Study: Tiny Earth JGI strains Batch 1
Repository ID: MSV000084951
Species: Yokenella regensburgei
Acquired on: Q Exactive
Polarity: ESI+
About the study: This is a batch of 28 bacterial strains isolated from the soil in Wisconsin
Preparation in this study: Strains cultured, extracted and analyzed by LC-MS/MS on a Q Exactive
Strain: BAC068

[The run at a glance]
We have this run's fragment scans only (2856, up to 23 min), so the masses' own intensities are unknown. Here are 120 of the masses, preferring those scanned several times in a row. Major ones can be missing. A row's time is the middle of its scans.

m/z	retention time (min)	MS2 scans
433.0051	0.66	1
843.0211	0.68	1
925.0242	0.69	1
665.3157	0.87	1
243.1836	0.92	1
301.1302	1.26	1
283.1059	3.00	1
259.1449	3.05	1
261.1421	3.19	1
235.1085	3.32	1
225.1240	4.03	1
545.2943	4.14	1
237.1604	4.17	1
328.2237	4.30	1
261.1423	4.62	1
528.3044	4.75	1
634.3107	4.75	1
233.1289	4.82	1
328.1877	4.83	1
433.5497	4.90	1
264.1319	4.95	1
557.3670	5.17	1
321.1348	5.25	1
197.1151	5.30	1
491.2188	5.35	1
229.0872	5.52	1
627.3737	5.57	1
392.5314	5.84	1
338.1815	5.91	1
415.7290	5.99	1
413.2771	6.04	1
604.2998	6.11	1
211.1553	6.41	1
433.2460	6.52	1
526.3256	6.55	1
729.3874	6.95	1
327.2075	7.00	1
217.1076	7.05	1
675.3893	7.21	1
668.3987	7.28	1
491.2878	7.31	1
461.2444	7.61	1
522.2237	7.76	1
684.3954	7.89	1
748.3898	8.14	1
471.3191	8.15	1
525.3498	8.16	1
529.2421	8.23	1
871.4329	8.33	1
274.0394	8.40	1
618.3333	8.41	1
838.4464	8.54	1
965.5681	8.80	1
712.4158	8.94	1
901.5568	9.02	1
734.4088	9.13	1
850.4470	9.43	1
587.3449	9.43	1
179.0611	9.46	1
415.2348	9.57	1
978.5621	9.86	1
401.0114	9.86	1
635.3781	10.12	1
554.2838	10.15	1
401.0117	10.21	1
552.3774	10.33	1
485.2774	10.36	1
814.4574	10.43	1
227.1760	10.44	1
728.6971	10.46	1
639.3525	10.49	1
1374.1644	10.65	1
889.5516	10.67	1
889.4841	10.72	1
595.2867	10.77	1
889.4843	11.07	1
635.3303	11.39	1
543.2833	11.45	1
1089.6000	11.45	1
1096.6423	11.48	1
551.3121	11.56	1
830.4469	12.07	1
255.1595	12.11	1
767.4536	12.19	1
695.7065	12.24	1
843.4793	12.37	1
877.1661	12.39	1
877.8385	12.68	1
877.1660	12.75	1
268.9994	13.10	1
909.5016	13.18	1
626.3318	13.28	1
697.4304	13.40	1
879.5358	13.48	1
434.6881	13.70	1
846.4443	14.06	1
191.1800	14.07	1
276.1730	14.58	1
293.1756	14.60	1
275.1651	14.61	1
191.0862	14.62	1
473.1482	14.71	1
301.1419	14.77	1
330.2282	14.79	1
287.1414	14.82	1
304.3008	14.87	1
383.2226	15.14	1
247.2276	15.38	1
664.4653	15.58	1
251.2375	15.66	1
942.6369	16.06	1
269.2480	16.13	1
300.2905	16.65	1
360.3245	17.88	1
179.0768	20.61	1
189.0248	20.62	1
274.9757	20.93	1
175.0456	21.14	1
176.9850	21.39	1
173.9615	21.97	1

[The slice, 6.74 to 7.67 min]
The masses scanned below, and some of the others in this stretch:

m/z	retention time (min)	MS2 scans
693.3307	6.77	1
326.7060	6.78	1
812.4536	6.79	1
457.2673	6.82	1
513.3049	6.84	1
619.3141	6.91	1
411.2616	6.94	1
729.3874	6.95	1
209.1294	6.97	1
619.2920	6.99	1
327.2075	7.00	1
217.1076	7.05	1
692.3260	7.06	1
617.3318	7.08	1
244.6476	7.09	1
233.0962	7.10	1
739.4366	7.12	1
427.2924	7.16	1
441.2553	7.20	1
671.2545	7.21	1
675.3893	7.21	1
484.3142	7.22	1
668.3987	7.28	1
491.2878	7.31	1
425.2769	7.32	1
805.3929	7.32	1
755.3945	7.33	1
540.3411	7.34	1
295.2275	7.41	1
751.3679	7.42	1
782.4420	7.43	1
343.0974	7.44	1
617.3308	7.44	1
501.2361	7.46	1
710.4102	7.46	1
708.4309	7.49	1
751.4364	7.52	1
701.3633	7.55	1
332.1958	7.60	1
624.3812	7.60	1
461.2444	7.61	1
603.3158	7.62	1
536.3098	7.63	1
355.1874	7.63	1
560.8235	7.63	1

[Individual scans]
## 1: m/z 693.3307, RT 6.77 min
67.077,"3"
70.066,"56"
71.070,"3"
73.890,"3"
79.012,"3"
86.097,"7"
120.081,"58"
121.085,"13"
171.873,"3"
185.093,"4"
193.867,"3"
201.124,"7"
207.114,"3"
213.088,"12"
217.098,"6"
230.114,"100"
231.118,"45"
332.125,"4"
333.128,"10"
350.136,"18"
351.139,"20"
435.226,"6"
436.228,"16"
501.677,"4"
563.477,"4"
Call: Likely formula C31H45N7O11 ([M+H]+, ion C31H46N7O11+). What was isolated is the M+1 isotope of that ion.

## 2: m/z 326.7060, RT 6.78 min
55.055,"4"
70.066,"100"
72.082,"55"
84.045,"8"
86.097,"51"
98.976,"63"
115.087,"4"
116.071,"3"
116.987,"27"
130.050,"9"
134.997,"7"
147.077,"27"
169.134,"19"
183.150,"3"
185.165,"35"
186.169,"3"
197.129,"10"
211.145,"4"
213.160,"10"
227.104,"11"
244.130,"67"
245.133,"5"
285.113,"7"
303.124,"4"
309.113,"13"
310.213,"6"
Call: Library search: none. Formula: undetermined. Low-mass fragments fit 86.097 C5H12N+, 84.045 C4H6NO+.

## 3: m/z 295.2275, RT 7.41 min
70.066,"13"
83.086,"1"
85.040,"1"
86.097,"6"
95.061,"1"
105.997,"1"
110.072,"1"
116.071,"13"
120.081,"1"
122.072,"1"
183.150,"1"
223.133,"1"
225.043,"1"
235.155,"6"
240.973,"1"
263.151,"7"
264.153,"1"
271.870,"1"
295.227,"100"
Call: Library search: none. Formula: undetermined. Low-mass fragments fit 95.061 C5H7N2+, 86.097 C5H12N+, 85.040 C3H5N2O+, 83.086 C6H11+.

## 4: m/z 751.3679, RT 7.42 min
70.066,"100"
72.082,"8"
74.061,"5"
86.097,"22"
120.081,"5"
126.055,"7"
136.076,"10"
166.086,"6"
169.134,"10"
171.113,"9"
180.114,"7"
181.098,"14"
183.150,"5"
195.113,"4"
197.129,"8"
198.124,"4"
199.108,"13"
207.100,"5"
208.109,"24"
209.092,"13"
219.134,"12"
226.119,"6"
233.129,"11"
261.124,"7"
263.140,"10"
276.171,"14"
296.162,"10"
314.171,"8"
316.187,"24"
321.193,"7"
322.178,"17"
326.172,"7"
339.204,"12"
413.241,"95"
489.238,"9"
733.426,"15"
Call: Tentatively CC(C)C(NC(=O)C(N)Cc1ccc(O)cc1)C(=O)N1CCCC1C(=O)NC(CCC(=O)O)C(=O)N1CCCC1C(=O)NC(Cc1ccccc1)C(=O)O or a related isomer (C38H50N6O10, [M+H]+).
Annotated peaks: 339.204 C16H27N4O4+; 326.172 C15H24N3O5+; 322.178 C16H24N3O4+; 316.187 C14H26N3O5+; 296.162 C14H22N3O4+; 276.171 C15H22N3O2+; 263.140 C14H19N2O3+; 261.124 C14H17N2O3+; 233.129 C13H17N2O2+; 226.119 C10H16N3O3+; 219.134 C9H19N2O4+; 209.092 C10H13N2O3+; 208.109 C10H14N3O2+; 207.100 C8H11N6O+; 199.108 C9H15N2O3+; 198.124 C9H16N3O2+; 197.129 C10H17N2O2+; 195.113 C10H15N2O2+; 183.150 C10H19N2O+; 181.098 C9H13N2O2+; 180.114 C9H14N3O+; 171.113 C8H15N2O2+; 169.134 C9H17N2O+; 166.086 C9H12NO2+; 136.076 C8H10NO+; 126.055 C6H8NO2+; 120.081 C8H10N+; 86.097 C5H12N+; 74.061 C3H8NO+; 72.082 C4H10N+; 70.066 C4H8N+

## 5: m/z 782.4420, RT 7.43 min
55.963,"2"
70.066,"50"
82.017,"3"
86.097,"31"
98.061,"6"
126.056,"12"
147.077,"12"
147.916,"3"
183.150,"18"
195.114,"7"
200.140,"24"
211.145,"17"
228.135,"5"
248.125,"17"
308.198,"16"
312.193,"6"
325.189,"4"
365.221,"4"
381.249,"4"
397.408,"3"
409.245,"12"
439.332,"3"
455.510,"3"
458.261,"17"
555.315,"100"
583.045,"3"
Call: Tentatively CCC(C)C(NC(=O)C(N)CC(N)=O)C(=O)N1CCCC1C(=O)N1CCCC1C(=O)NC(CC(C)C)C(=O)NC(C(=O)NC(CCC(N)=O)C(=O)O)C(C)O or a related isomer (C35H59N9O11, [M+H]+).
Annotated peaks: 555.315 C25H43N6O8+; 458.261 C19H40NO11+; 312.193 C15H26N3O4+; 308.198 C16H26N3O3+; 248.125 C9H18N3O5+; 228.135 C10H18N3O3+; 211.145 C11H19N2O2+; 200.140 C9H18N3O2+; 195.114 C10H15N2O2+; 183.150 C10H19N2O+; 147.077 C5H11N2O3+; 126.056 C6H8NO2+; 98.061 C5H8NO+; 86.097 C5H12N+; 70.066 C4H8N+

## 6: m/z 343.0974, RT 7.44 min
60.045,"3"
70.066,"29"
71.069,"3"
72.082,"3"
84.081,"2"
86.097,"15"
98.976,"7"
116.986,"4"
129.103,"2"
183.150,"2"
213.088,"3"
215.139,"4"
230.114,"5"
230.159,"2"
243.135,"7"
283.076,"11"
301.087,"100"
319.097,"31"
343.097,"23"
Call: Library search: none. Ranked ion formulas (unconfirmed): C14H19N2O6S+ 0.08. Precursor loses C2H2O to 301.087, C2H4O2 to 283.076. Low-mass fragments fit 86.097 C5H12N+.

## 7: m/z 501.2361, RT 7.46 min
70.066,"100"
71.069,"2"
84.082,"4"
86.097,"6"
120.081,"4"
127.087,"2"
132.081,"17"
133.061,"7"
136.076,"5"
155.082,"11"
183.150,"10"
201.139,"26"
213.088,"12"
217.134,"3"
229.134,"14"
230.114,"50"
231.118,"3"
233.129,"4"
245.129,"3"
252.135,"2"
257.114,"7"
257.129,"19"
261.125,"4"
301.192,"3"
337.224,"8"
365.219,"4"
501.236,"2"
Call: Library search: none. Formula: undetermined. Low-mass fragments fit 155.082 C7H11N2O2+, 132.081 C9H10N+, 86.097 C5H12N+.

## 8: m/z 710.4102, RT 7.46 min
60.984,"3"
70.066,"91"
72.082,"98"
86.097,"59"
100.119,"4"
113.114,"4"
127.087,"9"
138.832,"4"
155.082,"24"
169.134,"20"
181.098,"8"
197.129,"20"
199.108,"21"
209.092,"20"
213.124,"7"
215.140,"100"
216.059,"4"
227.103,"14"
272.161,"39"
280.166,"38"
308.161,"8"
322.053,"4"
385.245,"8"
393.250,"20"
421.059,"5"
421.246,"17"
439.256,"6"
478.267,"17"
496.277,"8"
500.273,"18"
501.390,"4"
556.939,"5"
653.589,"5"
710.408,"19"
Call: [M+H]+ of C33H55N7O10; probably CC(C)CC(NC(=O)C(NC(=O)C1CCCN1C(=O)C(N)CCC(=O)O)C(C)C)C(=O)NCC(=O)N1CCCC1C(=O)NC(C(=O)O)C(C)C or a near isomer.
Annotated peaks: 710.408 precursor; 500.273 C22H38N5O8+; 496.277 C23H38N5O7+; 421.246 C21H33N4O5+; 308.161 C15H22N3O4+; 280.166 C14H22N3O3+; 227.103 C10H15N2O4+; 215.140 C10H19N2O3+; 213.124 C10H17N2O3+; 209.092 C10H13N2O3+; 199.108 C9H15N2O3+; 197.129 C10H17N2O2+; 181.098 C9H13N2O2+; 169.134 C9H17N2O+; 155.082 C7H11N2O2+; 127.087 C6H11N2O+; 86.097 C5H12N+; 72.082 C4H10N+; 70.066 C4H8N+

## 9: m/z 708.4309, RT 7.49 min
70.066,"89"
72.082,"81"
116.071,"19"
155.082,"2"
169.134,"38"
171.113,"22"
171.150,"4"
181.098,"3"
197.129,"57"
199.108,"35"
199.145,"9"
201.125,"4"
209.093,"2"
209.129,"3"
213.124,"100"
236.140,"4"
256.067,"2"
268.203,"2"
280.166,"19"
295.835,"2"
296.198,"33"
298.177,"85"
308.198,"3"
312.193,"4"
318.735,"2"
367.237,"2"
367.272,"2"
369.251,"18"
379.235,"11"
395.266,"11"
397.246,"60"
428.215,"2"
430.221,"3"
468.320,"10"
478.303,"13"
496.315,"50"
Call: Tentatively CC(C)C(NC(=O)C(NC(=O)C1CCCN1C(=O)C(N)C(C)O)C(C)C)C(=O)NC(C(=O)N1CCCC1C(=O)N1CCCC1C(=O)O)C(C)C or a related isomer (C34H57N7O9, [M+H]+).
Annotated peaks: 496.315 C24H42N5O6+; 312.193 C15H26N3O4+; 298.177 C14H24N3O4+; 296.198 C15H26N3O3+; 280.166 C14H22N3O3+; 213.124 C10H17N2O3+; 199.145 C10H19N2O2+; 199.108 C9H15N2O3+; 197.129 C10H17N2O2+; 171.113 C8H15N2O2+; 169.134 C9H17N2O+; 116.071 C5H10NO2+; 72.082 C4H10N+; 70.066 C4H8N+

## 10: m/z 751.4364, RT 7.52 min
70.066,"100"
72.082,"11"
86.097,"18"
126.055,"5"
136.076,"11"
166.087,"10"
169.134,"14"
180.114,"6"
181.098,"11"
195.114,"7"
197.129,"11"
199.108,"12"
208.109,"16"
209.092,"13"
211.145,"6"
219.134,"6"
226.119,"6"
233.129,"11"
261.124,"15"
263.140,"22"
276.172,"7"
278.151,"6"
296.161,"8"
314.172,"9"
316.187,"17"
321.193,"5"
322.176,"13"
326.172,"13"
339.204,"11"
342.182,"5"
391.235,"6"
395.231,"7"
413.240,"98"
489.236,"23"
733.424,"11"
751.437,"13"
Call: Tentative composition C35H59N8O10+.
Annotated peaks: 751.437 precursor; 489.236 C24H33N4O7+; 342.182 C19H24N3O3+; 339.204 C16H27N4O4+; 326.172 C15H24N3O5+; 322.176 C14H22N6O3+•; 314.172 C14H24N3O5+; 296.161 C14H22N3O4+; 278.151 C14H20N3O3+; 276.172 C15H22N3O2+; 263.140 C14H19N2O3+; 261.124 C14H17N2O3+; 233.129 C13H17N2O2+; 226.119 C10H16N3O3+; 219.134 C9H19N2O4+; 211.145 C11H19N2O2+; 209.092 C10H13N2O3+; 208.109 C10H14N3O2+; 199.108 C9H15N2O3+; 197.129 C10H17N2O2+; 195.114 C10H15N2O2+; 181.098 C9H13N2O2+; 180.114 C9H14N3O+; 169.134 C9H17N2O+; 166.087 C9H12NO2+; 136.076 C8H10NO+; 126.055 C6H8NO2+; 86.097 C5H12N+; 72.082 C4H10N+; 70.066 C4H8N+

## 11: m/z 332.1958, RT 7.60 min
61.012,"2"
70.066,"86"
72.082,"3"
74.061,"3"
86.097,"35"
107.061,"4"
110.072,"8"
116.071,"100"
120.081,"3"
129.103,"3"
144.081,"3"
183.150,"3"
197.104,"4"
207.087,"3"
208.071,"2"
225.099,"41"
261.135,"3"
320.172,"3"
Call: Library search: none. Formula: undetermined. Low-mass fragments fit 116.071 C5H10NO2+, 110.072 C5H8N3+, 86.097 C5H12N+.

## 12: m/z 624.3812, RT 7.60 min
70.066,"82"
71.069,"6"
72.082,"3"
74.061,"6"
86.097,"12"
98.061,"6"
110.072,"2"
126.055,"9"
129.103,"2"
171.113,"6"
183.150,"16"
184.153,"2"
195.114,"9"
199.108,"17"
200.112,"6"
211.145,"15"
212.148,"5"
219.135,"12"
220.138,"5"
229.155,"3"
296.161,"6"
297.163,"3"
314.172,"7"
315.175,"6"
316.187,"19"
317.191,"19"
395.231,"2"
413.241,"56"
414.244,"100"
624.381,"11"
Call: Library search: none. Formula: undetermined. Low-mass fragments fit 171.113 C8H15N2O2+, 126.055 C6H8NO2+, 98.061 C5H8NO+, 86.097 C5H12N+, 74.061 C3H8NO+.

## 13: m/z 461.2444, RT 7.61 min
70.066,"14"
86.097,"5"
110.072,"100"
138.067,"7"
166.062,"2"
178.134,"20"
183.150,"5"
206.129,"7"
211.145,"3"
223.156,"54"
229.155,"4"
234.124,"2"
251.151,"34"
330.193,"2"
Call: Tentative composition C20H37N4O6S+. The call may need more than this one scan.
Annotated peaks: 223.156 C11H19N4O+; 206.129 C11H16N3O+; 183.150 C10H19N2O+; 178.134 C10H16N3+; 138.067 C6H8N3O+; 110.072 C5H8N3+; 86.097 C5H12N+; 70.066 C4H8N+

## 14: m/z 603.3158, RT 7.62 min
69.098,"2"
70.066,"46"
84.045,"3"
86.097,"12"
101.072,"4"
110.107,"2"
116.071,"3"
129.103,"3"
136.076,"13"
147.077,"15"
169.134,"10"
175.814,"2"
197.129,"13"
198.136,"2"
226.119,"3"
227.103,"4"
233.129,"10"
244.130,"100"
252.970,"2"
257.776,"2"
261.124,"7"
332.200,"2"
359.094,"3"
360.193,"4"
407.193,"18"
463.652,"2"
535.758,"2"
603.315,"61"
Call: Tentatively CC(C)C(N)C(=O)N1CCCC1C(=O)NC(Cc1ccc(O)cc1)C(=O)N1CCCC1C(=O)NC(CCC(N)=O)C(=O)O or a related isomer (C29H42N6O8, [M+H]+).
Annotated peaks: 603.315 precursor; 407.193 C19H27N4O6+; 261.124 C14H17N2O3+; 244.130 C10H18N3O4+; 233.129 C13H17N2O2+; 227.103 C10H15N2O4+; 197.129 C10H17N2O2+; 169.134 C9H17N2O+; 147.077 C5H11N2O3+; 136.076 C8H10NO+; 86.097 C5H12N+; 70.066 C4H8N+
Ranked candidates for C29H42N6O8 [M+H]+: CC(C)C(N)C(=O)N1CCCC1C(=O)NC(Cc1ccc(O)cc1)C(=O)N1CCCC1C(=O)NC(CCC(N)=O)C(=O)O 0.45; something else 0.55

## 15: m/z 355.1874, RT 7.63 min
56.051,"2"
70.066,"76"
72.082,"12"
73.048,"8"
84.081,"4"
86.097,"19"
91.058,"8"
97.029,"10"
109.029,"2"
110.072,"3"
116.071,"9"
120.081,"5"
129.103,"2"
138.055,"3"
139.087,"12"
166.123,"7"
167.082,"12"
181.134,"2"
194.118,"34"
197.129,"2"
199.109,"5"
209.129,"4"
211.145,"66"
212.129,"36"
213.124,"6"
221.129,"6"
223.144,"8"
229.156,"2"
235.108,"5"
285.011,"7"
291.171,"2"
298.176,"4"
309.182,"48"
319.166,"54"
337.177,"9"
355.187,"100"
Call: Likely formula C17H26N2O6 ([M+H]+, ion C17H27N2O6+).
Annotated peaks: 355.187 precursor; 337.177 C17H25N2O5+ (H2O lost); 319.166 C17H23N2O4+ (2 H2O lost); 309.182 C16H25N2O4+ (CH2O2 lost); 235.108 C12H15N2O3+; 223.144 C12H19N2O2+; 221.129 C12H17N2O2+; 213.124 C10H17N2O3+; 212.129 C11H18NO3+; 211.145 C11H19N2O2+; 209.129 C11H17N2O2+; 199.109 C9H15N2O3+; 194.118 C11H16NO2+; 167.082 C8H11N2O2+; 166.123 C10H16NO+; 139.087 C7H11N2O+; 120.081 C8H10N+; 116.071 C5H10NO2+; 97.029 C5H5O2+; 86.097 C5H12N+; 84.081 C5H10N+; 72.082 C4H10N+; 70.066 C4H8N+
Ranked candidates for C17H26N2O6 [M+H]+: CC(C)CC1C(=O)N2CCCC2C2(O)OC(C(=O)O)(C(C)C)C(=O)N12 0.48; something else 0.52

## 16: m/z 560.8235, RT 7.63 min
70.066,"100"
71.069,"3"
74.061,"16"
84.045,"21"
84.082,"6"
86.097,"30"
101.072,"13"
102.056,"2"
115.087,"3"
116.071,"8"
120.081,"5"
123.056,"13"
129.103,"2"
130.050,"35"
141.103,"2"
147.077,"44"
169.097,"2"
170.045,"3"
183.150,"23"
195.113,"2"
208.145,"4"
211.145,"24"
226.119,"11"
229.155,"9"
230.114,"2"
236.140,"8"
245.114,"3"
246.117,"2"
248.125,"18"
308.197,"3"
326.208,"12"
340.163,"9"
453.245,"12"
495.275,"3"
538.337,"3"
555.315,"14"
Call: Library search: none. Formula: undetermined. Low-mass fragments fit 147.077 C5H11N2O3+, 130.050 C5H8NO3+, 123.056 C6H7N2O+, 120.081 C8H10N+, 116.071 C5H10NO2+, 101.072 C4H9N2O+, 86.097 C5H12N+, 84.045 C4H6NO+, 74.061 C3H8NO+.

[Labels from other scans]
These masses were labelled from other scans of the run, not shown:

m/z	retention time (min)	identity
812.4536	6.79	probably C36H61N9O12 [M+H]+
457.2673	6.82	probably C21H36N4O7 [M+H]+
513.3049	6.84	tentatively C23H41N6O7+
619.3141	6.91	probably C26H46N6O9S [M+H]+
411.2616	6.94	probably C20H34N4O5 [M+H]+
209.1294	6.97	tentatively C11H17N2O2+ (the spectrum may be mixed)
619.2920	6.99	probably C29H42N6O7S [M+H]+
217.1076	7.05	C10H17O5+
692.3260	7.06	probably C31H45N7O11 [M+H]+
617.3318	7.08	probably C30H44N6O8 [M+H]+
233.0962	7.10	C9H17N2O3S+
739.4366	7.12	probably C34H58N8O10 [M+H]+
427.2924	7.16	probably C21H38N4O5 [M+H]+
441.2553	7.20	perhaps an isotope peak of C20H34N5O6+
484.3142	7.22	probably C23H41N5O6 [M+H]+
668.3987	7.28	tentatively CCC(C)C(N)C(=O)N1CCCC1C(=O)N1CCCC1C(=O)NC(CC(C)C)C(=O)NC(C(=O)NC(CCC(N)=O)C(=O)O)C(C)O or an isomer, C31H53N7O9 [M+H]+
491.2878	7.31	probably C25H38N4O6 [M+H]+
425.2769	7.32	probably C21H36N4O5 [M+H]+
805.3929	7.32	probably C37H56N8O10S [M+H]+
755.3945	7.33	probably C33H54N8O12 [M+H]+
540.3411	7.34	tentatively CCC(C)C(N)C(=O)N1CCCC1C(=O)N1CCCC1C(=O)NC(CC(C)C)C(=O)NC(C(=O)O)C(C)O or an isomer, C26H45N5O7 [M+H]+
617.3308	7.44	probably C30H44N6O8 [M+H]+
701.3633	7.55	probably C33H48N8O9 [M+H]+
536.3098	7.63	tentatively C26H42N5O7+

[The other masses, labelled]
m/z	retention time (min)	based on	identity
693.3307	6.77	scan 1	perhaps an isotope peak of C31H46N7O11+
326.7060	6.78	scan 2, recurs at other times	unknown (perhaps background, or a peak's tail)
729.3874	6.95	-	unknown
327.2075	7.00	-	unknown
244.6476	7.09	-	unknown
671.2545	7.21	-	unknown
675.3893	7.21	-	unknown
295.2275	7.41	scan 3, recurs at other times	unknown (perhaps background, or a peak's tail)
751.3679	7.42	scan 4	tentatively CC(C)C(NC(=O)C(N)Cc1ccc(O)cc1)C(=O)N1CCCC1C(=O)NC(CCC(=O)O)C(=O)N1CCCC1C(=O)NC(Cc1ccccc1)C(=O)O or an isomer, C38H50N6O10 [M+H]+
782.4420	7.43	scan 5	tentatively CCC(C)C(NC(=O)C(N)CC(N)=O)C(=O)N1CCCC1C(=O)N1CCCC1C(=O)NC(CC(C)C)C(=O)NC(C(=O)NC(CCC(N)=O)C(=O)O)C(C)O or an isomer, C35H59N9O11 [M+H]+
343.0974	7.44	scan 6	unknown
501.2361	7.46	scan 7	unknown
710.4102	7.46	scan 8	likely CC(C)CC(NC(=O)C(NC(=O)C1CCCN1C(=O)C(N)CCC(=O)O)C(C)C)C(=O)NCC(=O)N1CCCC1C(=O)NC(C(=O)O)C(C)C or an isomer, C33H55N7O10 [M+H]+
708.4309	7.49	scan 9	tentatively CC(C)C(NC(=O)C(NC(=O)C1CCCN1C(=O)C(N)C(C)O)C(C)C)C(=O)NC(C(=O)N1CCCC1C(=O)N1CCCC1C(=O)O)C(C)C or an isomer, C34H57N7O9 [M+H]+
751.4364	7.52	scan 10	tentatively C35H59N8O10+
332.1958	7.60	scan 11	unknown
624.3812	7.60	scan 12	unknown
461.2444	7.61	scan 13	tentatively C20H37N4O6S+
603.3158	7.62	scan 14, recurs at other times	tentatively CC(C)C(N)C(=O)N1CCCC1C(=O)NC(Cc1ccc(O)cc1)C(=O)N1CCCC1C(=O)NC(CCC(N)=O)C(=O)O or an isomer, C29H42N6O8 [M+H]+ (perhaps background, or a peak's tail)
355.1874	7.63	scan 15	probably C17H26N2O6 [M+H]+
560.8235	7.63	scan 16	unknown